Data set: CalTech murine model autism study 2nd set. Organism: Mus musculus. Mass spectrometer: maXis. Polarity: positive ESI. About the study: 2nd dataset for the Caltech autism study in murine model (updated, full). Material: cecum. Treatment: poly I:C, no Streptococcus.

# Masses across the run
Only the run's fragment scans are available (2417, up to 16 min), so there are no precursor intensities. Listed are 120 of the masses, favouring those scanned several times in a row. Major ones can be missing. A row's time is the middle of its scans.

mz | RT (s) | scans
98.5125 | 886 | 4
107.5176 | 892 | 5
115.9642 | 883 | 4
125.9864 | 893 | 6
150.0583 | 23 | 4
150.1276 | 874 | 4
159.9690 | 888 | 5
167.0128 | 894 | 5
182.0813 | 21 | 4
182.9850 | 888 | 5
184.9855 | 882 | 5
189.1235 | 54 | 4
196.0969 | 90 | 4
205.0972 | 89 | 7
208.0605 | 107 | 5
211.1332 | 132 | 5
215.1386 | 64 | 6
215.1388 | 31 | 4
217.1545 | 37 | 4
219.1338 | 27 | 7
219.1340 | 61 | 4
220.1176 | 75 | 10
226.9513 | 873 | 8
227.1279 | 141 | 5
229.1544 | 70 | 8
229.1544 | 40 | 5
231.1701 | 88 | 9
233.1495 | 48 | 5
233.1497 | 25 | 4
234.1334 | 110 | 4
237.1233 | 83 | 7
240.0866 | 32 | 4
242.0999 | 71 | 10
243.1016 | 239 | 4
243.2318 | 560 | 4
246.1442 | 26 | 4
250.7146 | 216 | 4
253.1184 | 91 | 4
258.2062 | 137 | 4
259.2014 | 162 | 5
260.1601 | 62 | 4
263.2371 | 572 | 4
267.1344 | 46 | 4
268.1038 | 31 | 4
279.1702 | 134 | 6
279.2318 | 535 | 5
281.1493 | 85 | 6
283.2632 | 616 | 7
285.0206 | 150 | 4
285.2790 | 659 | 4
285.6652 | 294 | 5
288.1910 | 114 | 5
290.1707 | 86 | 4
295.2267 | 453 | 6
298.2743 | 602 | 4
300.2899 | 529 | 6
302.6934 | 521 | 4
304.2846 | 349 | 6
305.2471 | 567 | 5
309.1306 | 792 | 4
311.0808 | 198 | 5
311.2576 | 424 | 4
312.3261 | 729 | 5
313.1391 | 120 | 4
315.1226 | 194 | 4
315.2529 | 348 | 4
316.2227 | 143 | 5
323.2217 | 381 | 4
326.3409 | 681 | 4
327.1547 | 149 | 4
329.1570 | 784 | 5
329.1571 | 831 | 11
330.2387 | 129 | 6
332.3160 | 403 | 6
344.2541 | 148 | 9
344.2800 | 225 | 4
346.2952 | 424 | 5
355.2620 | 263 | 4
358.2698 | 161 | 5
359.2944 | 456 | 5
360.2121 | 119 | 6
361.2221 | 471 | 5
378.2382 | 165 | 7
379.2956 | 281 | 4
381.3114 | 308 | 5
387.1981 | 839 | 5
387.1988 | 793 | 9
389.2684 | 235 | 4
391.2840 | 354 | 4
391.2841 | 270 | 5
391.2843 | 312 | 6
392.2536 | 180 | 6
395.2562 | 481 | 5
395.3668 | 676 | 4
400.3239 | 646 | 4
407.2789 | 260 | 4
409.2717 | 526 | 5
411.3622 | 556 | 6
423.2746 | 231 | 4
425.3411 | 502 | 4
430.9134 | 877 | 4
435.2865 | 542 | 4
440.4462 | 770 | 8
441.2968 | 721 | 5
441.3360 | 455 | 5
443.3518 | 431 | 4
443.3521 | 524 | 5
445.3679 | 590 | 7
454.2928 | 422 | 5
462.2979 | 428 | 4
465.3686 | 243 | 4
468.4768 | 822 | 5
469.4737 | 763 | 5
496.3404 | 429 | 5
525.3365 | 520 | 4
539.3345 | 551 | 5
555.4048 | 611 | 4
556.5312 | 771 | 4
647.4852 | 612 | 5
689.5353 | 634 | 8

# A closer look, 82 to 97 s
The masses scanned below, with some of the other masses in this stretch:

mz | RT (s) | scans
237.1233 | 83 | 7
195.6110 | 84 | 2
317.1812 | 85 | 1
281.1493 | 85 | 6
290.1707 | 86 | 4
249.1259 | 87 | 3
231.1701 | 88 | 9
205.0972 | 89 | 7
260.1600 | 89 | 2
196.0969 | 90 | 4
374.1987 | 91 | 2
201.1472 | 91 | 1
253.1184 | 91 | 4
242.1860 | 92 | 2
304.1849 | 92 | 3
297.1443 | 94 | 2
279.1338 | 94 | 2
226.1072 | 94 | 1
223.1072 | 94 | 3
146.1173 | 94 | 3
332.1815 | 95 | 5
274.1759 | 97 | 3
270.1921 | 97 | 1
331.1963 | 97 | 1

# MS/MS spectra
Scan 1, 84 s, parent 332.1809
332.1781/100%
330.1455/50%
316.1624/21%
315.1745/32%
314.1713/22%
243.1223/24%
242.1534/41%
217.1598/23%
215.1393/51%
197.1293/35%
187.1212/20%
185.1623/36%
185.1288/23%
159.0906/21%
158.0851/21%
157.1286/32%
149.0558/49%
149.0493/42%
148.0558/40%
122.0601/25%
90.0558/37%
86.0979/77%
Neutral losses: H2O to 314.1713. By mass alone: 122.0601 C7H8NO+.

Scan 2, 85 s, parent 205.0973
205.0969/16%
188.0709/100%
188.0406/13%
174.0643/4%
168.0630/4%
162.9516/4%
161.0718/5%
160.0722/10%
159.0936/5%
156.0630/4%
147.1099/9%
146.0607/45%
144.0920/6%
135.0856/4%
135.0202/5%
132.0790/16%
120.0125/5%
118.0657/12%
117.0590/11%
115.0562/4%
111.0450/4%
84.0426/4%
C11H13N2O2+; most likely C11H12N2O2 as [M+H]+. No structure assigned. Confidence 0.90.
Ranked candidates for C11H12N2O2 [M+H]+:
  35% Tryptophan, NC(Cc1c[nH]c2ccccc12)C(=O)O
  65% not listed
Fragment ions:
  118.0657 = C8H8N+ (loss of C3H5NO2)
  146.0607 = C9H8NO+ (loss of C2H5NO)
  161.0718 = C9H9N2O+ (loss of C2H4O)
  188.0709 = C11H10NO2+ (loss of NH3)
  205.0969 = precursor

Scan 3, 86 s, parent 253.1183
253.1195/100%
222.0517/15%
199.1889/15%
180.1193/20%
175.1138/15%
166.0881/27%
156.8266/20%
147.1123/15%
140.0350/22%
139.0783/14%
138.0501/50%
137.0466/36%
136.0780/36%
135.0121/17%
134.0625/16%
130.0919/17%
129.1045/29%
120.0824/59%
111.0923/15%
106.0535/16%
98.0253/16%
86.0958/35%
Composition C12H17N2O4+; not identified further. A better scan would help confirm this. Much of the strong signal is not assigned to this ion.

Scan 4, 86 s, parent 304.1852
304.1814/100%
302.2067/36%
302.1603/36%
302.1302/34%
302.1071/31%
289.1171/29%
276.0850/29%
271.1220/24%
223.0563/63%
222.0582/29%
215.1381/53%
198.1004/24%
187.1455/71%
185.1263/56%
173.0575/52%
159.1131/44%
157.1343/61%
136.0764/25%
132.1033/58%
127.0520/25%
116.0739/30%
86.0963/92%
By mass alone: 159.1131 C7H15N2O2+, 86.0963 C5H12N+. Often a marker: 86.0963 (leucine or isoleucine immonium); isomers are possible.

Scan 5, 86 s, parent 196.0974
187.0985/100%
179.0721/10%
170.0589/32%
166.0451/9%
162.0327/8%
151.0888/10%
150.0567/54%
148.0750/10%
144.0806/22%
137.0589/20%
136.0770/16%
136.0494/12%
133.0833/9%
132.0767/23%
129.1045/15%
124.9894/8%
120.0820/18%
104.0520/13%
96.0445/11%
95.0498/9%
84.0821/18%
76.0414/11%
Neutral losses: C2H6O to 150.0567, C2H4O2 to 136.0770. By mass alone: 144.0806 C10H10N+, 96.0445 C5H6NO+.

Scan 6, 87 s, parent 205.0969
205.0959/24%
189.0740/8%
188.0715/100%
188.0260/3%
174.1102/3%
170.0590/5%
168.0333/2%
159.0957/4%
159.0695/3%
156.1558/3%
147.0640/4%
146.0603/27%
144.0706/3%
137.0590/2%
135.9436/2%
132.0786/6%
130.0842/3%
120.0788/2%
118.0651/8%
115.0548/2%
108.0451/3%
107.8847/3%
Likely Tryptophan, NC(Cc1c[nH]c2ccccc12)C(=O)O (C11H12N2O2, [M+H]+). Confidence 0.72. Class: Indoles and derivatives. A better scan would help confirm this.
Ranked candidates for C11H12N2O2 [M+H]+:
  72% Tryptophan, NC(Cc1c[nH]c2ccccc12)C(=O)O
  28% not listed
Fragment ions:
  118.0651 = C8H8N+ (loss of C3H5NO2)
  146.0603 = C9H8NO+ (loss of C2H5NO)
  188.0715 = C11H10NO2+ (loss of NH3)
  205.0959 = precursor

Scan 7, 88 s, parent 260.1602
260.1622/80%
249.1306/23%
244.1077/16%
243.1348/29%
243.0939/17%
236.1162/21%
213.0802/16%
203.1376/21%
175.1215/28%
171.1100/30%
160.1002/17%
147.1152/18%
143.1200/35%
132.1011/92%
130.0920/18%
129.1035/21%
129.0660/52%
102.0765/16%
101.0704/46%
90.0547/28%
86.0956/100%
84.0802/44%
Neutral losses: NH3 to 243.1348. By mass alone: 129.0660 C5H9N2O2+, 101.0704 C4H9N2O+, 90.0547 C3H8NO2+.

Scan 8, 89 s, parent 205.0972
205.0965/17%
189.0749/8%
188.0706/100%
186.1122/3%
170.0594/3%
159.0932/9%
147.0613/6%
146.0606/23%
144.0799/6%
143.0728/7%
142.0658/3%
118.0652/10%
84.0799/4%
Likely Tryptophan, NC(Cc1c[nH]c2ccccc12)C(=O)O (C11H12N2O2, [M+H]+). Confidence 0.87. Class: Indoles and derivatives. A better scan would help confirm this.
Ranked candidates for C11H12N2O2 [M+H]+:
  87% Tryptophan, NC(Cc1c[nH]c2ccccc12)C(=O)O
  13% not listed
Fragment ions:
  118.0652 = C8H8N+ (loss of C3H5NO2)
  144.0799 = C10H10N+ (loss of CH3NO2)
  146.0606 = C9H8NO+ (loss of C2H5NO)
  188.0706 = C11H10NO2+ (loss of NH3)
  205.0965 = precursor

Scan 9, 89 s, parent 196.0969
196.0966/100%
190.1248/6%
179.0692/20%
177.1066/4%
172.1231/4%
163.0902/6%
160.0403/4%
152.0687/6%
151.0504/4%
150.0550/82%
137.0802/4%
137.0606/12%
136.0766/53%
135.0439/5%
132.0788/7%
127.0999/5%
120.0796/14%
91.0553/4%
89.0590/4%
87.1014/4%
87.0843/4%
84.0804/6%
C10H14NO3+; most likely C10H13NO3 as [M+H]+. No structure assigned. Confidence 0.90.
Fragment ions:
  84.0804 = C5H10N+ (loss of C5H4O3)
  89.0590 = C4H9O2+ (loss of C6H5NO)
  135.0439 = C8H7O2+ (loss of C2H7NO)
  136.0766 = C8H10NO+ (loss of C2H4O2)
  137.0606 = C8H9O2+ (loss of C2H5NO)
  150.0550 = C8H8NO2+ (loss of C2H6O)
  196.0966 = precursor

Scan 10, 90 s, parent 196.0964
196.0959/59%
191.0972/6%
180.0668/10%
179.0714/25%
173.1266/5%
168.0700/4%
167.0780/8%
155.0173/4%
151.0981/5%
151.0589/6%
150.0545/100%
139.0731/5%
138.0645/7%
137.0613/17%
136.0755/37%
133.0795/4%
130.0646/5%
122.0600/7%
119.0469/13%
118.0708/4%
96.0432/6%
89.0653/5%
C10H14NO3+; most likely C10H13NO3 as [M+H]+. No structure assigned. Confidence 0.91.
Fragment ions:
  122.0600 = C7H8NO+ (loss of C3H6O2)
  130.0646 = C9H8N+
  136.0755 = C8H10NO+ (loss of C2H4O2)
  150.0545 = C8H8NO2+ (loss of C2H6O)
  196.0959 = precursor

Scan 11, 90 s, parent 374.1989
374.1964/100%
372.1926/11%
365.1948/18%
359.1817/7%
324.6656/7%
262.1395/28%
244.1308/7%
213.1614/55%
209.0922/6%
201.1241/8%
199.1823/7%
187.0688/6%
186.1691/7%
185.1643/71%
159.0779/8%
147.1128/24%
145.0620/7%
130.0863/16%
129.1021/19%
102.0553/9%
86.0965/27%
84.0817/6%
By mass alone: 147.1128 C6H15N2O2+, 130.0863 C6H12NO2+, 129.1021 C6H13N2O+, 102.0553 C4H8NO2+, 86.0965 C5H12N+. Often a marker: 86.0965 (leucine or isoleucine immonium); isomers are possible.

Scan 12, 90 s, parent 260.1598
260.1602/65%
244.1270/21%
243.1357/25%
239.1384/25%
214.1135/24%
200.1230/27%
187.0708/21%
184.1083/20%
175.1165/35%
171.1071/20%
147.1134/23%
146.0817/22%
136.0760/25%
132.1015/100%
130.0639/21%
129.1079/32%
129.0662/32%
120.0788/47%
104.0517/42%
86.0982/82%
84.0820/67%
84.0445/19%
Best ion formula, uncertain: C11H22N3O4+. A better scan would help confirm this.

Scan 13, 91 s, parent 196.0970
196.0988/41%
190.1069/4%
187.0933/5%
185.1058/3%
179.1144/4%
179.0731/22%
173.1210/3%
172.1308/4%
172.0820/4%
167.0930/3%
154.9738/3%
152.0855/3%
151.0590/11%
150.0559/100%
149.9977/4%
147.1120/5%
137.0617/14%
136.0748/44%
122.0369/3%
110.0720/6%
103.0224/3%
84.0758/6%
C10H14NO3+; most likely C10H13NO3 as [M+H]+. No structure assigned. Confidence 0.77.
Ranked candidates for C10H13NO3 [M+H]+:
  7% Tyrosine methyl ester, COC(=O)C(N)Cc1ccc(O)cc1
  4% N-(4-ethoxyphenyl)-N-hydroxyacetamide, CCOc1ccc(N(O)C(C)=O)cc1
  89% not listed
Fragment ions:
  136.0748 = C8H10NO+ (loss of C2H4O2)
  150.0559 = C8H8NO2+ (loss of C2H6O)
  196.0988 = precursor

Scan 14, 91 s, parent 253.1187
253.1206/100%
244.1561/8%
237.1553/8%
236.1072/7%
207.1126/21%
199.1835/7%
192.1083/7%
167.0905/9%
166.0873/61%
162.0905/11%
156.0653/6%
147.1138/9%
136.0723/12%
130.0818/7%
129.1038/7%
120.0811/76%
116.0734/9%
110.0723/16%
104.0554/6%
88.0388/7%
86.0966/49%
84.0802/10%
Neutral losses: CH2O2 to 207.1126. By mass alone: 156.0653 C7H10NO3+, 120.0811 C8H10N+, 88.0388 C3H6NO2+, 86.0966 C5H12N+, 84.0802 C5H10N+. Often a marker: 120.0811 (phenylalanine immonium), 86.0966 (leucine or isoleucine immonium); isomers are possible.

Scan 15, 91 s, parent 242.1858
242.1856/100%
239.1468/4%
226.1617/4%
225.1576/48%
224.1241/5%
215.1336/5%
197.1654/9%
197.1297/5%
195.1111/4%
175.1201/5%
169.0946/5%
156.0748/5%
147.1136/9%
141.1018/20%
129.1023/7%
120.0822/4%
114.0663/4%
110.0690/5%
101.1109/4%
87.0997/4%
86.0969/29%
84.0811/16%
Best ion formula, uncertain: C12H24N3O2+. Confidence 0.83.
Ranked candidates:
  21% H-Lys-Leu-OH, CC(C)CC(NC(=O)C(N)CCCCN)C(=O)O as [M+H-H2O]+
  4% 3-(4-aminobutyl)-6-(2-methylpropyl)piperazine-2,5-dione, CC(C)CC1NC(=O)C(CCCCN)NC1=O as [M+H]+
  75% not listed
Fragment ions:
  84.0811 = C5H10N+ (loss of C7H14N2O2)
  86.0969 = C5H12N+ (loss of C7H12N2O2)
  114.0663 = C4H8N3O+ (loss of C8H16O)
  129.1023 = C6H13N2O+ (loss of C6H11NO)
  141.1018 = C7H13N2O+ (loss of C5H11NO)
  147.1136 = C6H15N2O2+ (loss of C6H9N)
  197.1654 = C11H21N2O+ (loss of CH3NO)
  242.1856 = precursor

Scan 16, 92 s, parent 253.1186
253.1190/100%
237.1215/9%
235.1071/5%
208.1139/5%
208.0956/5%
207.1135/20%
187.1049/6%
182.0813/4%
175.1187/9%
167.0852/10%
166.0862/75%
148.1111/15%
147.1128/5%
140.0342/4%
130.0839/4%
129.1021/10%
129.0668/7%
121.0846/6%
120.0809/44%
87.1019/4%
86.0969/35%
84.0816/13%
[M+H]+ of C12H16N2O4; probably Ser-phe, NC(CO)C(=O)NC(Cc1ccccc1)C(=O)O or a near isomer. Confidence 0.71. Class: Carboxylic acids and derivatives.
Fragment ions:
  84.0816 = C5H10N+ (loss of C7H7NO4)
  86.0969 = C5H12N+ (loss of C7H5NO4)
  120.0809 = C8H10N+ (loss of C4H7NO4)
  129.0668 = C5H9N2O2+ (loss of C7H8O2)
  129.1021 = C6H13N2O+ (loss of C6H4O3)
  140.0342 = C6H6NO3+ (loss of C6H11NO)
  148.1111 = C10H14N+ (loss of C2H3NO4)
  166.0862 = C9H12NO2+ (loss of C3H5NO2)
  182.0813 = C9H12NO3+ (loss of C3H5NO)
  207.1135 = C11H15N2O2+ (loss of CH2O2)
  235.1071 = C12H15N2O3+ (loss of H2O)
  253.1190 = precursor

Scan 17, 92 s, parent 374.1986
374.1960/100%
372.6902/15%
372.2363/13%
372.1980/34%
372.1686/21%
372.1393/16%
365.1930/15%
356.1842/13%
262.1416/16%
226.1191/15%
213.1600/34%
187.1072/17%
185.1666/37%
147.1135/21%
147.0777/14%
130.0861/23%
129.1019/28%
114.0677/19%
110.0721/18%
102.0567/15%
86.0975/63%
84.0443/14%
By mass alone: 130.0861 C6H12NO2+, 129.1019 C6H13N2O+, 84.0443 C4H6NO+. Often a marker: 84.0443 (glutamate or glutamine fragment); isomers are possible.

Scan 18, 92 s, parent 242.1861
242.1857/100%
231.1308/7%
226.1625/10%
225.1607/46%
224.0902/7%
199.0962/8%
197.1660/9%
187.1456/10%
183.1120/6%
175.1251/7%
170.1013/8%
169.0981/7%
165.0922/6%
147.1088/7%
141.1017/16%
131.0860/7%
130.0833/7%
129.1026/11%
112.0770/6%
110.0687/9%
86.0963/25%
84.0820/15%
Composition C12H24N3O2+; not identified further.

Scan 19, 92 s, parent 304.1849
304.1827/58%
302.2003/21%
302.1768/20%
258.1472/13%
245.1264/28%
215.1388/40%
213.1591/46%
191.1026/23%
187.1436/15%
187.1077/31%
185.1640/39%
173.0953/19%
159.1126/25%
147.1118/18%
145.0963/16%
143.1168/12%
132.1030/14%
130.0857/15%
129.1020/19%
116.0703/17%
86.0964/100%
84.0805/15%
By mass alone: 159.1126 C7H15N2O2+, 129.1020 C6H13N2O+, 116.0703 C5H10NO2+, 86.0964 C5H12N+, 84.0805 C5H10N+. Often a marker: 86.0964 (leucine or isoleucine immonium); isomers are possible.

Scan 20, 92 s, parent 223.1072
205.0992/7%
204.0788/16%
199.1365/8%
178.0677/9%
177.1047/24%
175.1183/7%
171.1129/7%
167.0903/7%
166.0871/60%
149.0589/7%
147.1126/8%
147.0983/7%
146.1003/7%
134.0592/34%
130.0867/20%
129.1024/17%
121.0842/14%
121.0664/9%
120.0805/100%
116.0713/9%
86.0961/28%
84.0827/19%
[M+H]+ of C11H14N2O3; a weak lead is Glycyl-phenylalanine, NCC(=O)NC(Cc1ccccc1)C(=O)O or something close to it. Confidence 0.58. Class: Carboxylic acids and derivatives.
Fragment ions:
  86.0961 = C5H12N+ (loss of C6H3NO3)
  116.0713 = C5H10NO2+ (loss of C6H5NO)
  120.0805 = C8H10N+ (loss of C3H5NO3)
  130.0867 = C6H12NO2+ (loss of C5H3NO)
  134.0592 = C8H8NO+ (loss of C3H7NO2)
  149.0589 = C9H9O2+ (loss of C2H6N2O)
  166.0871 = C9H12NO2+ (loss of C2H3NO)

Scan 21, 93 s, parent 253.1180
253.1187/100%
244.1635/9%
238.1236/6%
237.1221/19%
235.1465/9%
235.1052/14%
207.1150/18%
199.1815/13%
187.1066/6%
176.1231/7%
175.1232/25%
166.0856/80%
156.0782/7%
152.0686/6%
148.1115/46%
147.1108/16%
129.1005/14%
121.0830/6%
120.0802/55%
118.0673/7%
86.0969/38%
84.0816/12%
C12H17N2O4+; most likely C12H16N2O4 as [M+H]+. No structure assigned. Confidence 0.91. Class: Carboxylic acids and derivatives. A better scan would help confirm this.
Ranked candidates for C12H16N2O4 [M+H]+:
  17% Ser-phe, NC(CO)C(=O)NC(Cc1ccccc1)C(=O)O
  83% not listed
Fragment ions:
  84.0816 = C5H10N+ (loss of C7H7NO4)
  86.0969 = C5H12N+ (loss of C7H5NO4)
  120.0802 = C8H10N+ (loss of C4H7NO4)
  148.1115 = C10H14N+ (loss of C2H3NO4)
  166.0856 = C9H12NO2+ (loss of C3H5NO2)
  175.1232 = C11H15N2+ (loss of CH2O4)
  253.1187 = precursor

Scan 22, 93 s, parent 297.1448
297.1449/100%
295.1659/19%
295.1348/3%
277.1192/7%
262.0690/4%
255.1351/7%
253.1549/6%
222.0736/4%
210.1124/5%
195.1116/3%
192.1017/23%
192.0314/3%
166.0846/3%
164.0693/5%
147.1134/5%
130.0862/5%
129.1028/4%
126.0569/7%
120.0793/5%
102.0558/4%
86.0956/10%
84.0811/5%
Composition C14H21N2O5+; not identified further. A better scan would help confirm this.

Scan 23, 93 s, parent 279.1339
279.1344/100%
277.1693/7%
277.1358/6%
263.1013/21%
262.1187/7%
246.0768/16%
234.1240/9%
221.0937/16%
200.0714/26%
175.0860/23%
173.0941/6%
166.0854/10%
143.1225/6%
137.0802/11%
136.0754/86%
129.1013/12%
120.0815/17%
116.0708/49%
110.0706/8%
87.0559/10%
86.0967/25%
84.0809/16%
[M+H]+ of C14H18N2O4; a weak lead is tyrosyl-proline, NC(Cc1ccc(O)cc1)C(=O)N1CCCC1C(=O)O or something close to it. Confidence 0.65. Class: Carboxylic acids and derivatives.
Fragment ions:
  84.0809 = C5H10N+ (loss of C9H9NO4)
  86.0967 = C5H12N+ (loss of C9H7NO4)
  87.0559 = C3H7N2O+ (loss of C11H12O3)
  116.0708 = C5H10NO2+ (loss of C9H9NO2)
  120.0815 = C8H10N+ (loss of C6H9NO4)
  129.1013 = C6H13N2O+ (loss of C8H6O3)
  136.0754 = C8H10NO+ (loss of C6H9NO3)
  166.0854 = C9H12NO2+ (loss of C5H7NO2)
  175.0860 = C10H11N2O+ (loss of C4H8O3)
  200.0714 = C12H10NO2+
  279.1344 = precursor

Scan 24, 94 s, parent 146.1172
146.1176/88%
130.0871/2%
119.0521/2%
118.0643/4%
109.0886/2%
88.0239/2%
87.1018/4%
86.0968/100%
Best ion formula, uncertain: C7H16NO2+. A better scan would help confirm this. Confidence 0.90.
Fragment ions:
  86.0968 = C5H12N+ (loss of C2H4O2)
  146.1176 = precursor

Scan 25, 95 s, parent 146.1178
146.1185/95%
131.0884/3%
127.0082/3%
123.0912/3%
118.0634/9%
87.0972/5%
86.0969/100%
Composition C7H16NO2+; not identified further. Confidence 0.96. Class: Carboxylic acids and derivatives. A better scan would help confirm this.
Fragment ions:
  86.0969 = C5H12N+ (loss of C2H4O2)
  146.1185 = precursor

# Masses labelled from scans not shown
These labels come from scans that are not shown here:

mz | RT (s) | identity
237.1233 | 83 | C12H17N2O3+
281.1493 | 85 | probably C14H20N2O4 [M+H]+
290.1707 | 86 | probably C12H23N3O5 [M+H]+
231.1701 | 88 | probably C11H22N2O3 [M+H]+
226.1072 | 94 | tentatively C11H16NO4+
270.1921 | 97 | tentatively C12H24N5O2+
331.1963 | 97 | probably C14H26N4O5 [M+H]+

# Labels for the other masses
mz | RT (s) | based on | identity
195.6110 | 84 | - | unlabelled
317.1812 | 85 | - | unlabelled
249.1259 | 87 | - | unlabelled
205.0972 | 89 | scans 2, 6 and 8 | likely Tryptophan, C11H12N2O2 [M+H]+
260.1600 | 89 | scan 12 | tentatively C11H22N3O4+
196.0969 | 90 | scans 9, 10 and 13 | probably C10H13NO3 [M+H]+
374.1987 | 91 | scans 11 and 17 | unlabelled
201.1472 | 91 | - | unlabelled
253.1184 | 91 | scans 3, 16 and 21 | likely Ser-phe or an isomer, C12H16N2O4 [M+H]+
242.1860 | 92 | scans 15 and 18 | tentatively C12H24N3O2+
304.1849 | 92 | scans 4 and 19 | unlabelled
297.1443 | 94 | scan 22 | probably C14H21N2O5+
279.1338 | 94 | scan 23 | tentatively tyrosyl-proline or an isomer, C14H18N2O4 [M+H]+
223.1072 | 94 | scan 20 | tentatively Glycyl-phenylalanine or an isomer, C11H14N2O3 [M+H]+
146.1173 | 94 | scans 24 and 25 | tentatively C7H16NO2+
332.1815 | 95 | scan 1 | unlabelled
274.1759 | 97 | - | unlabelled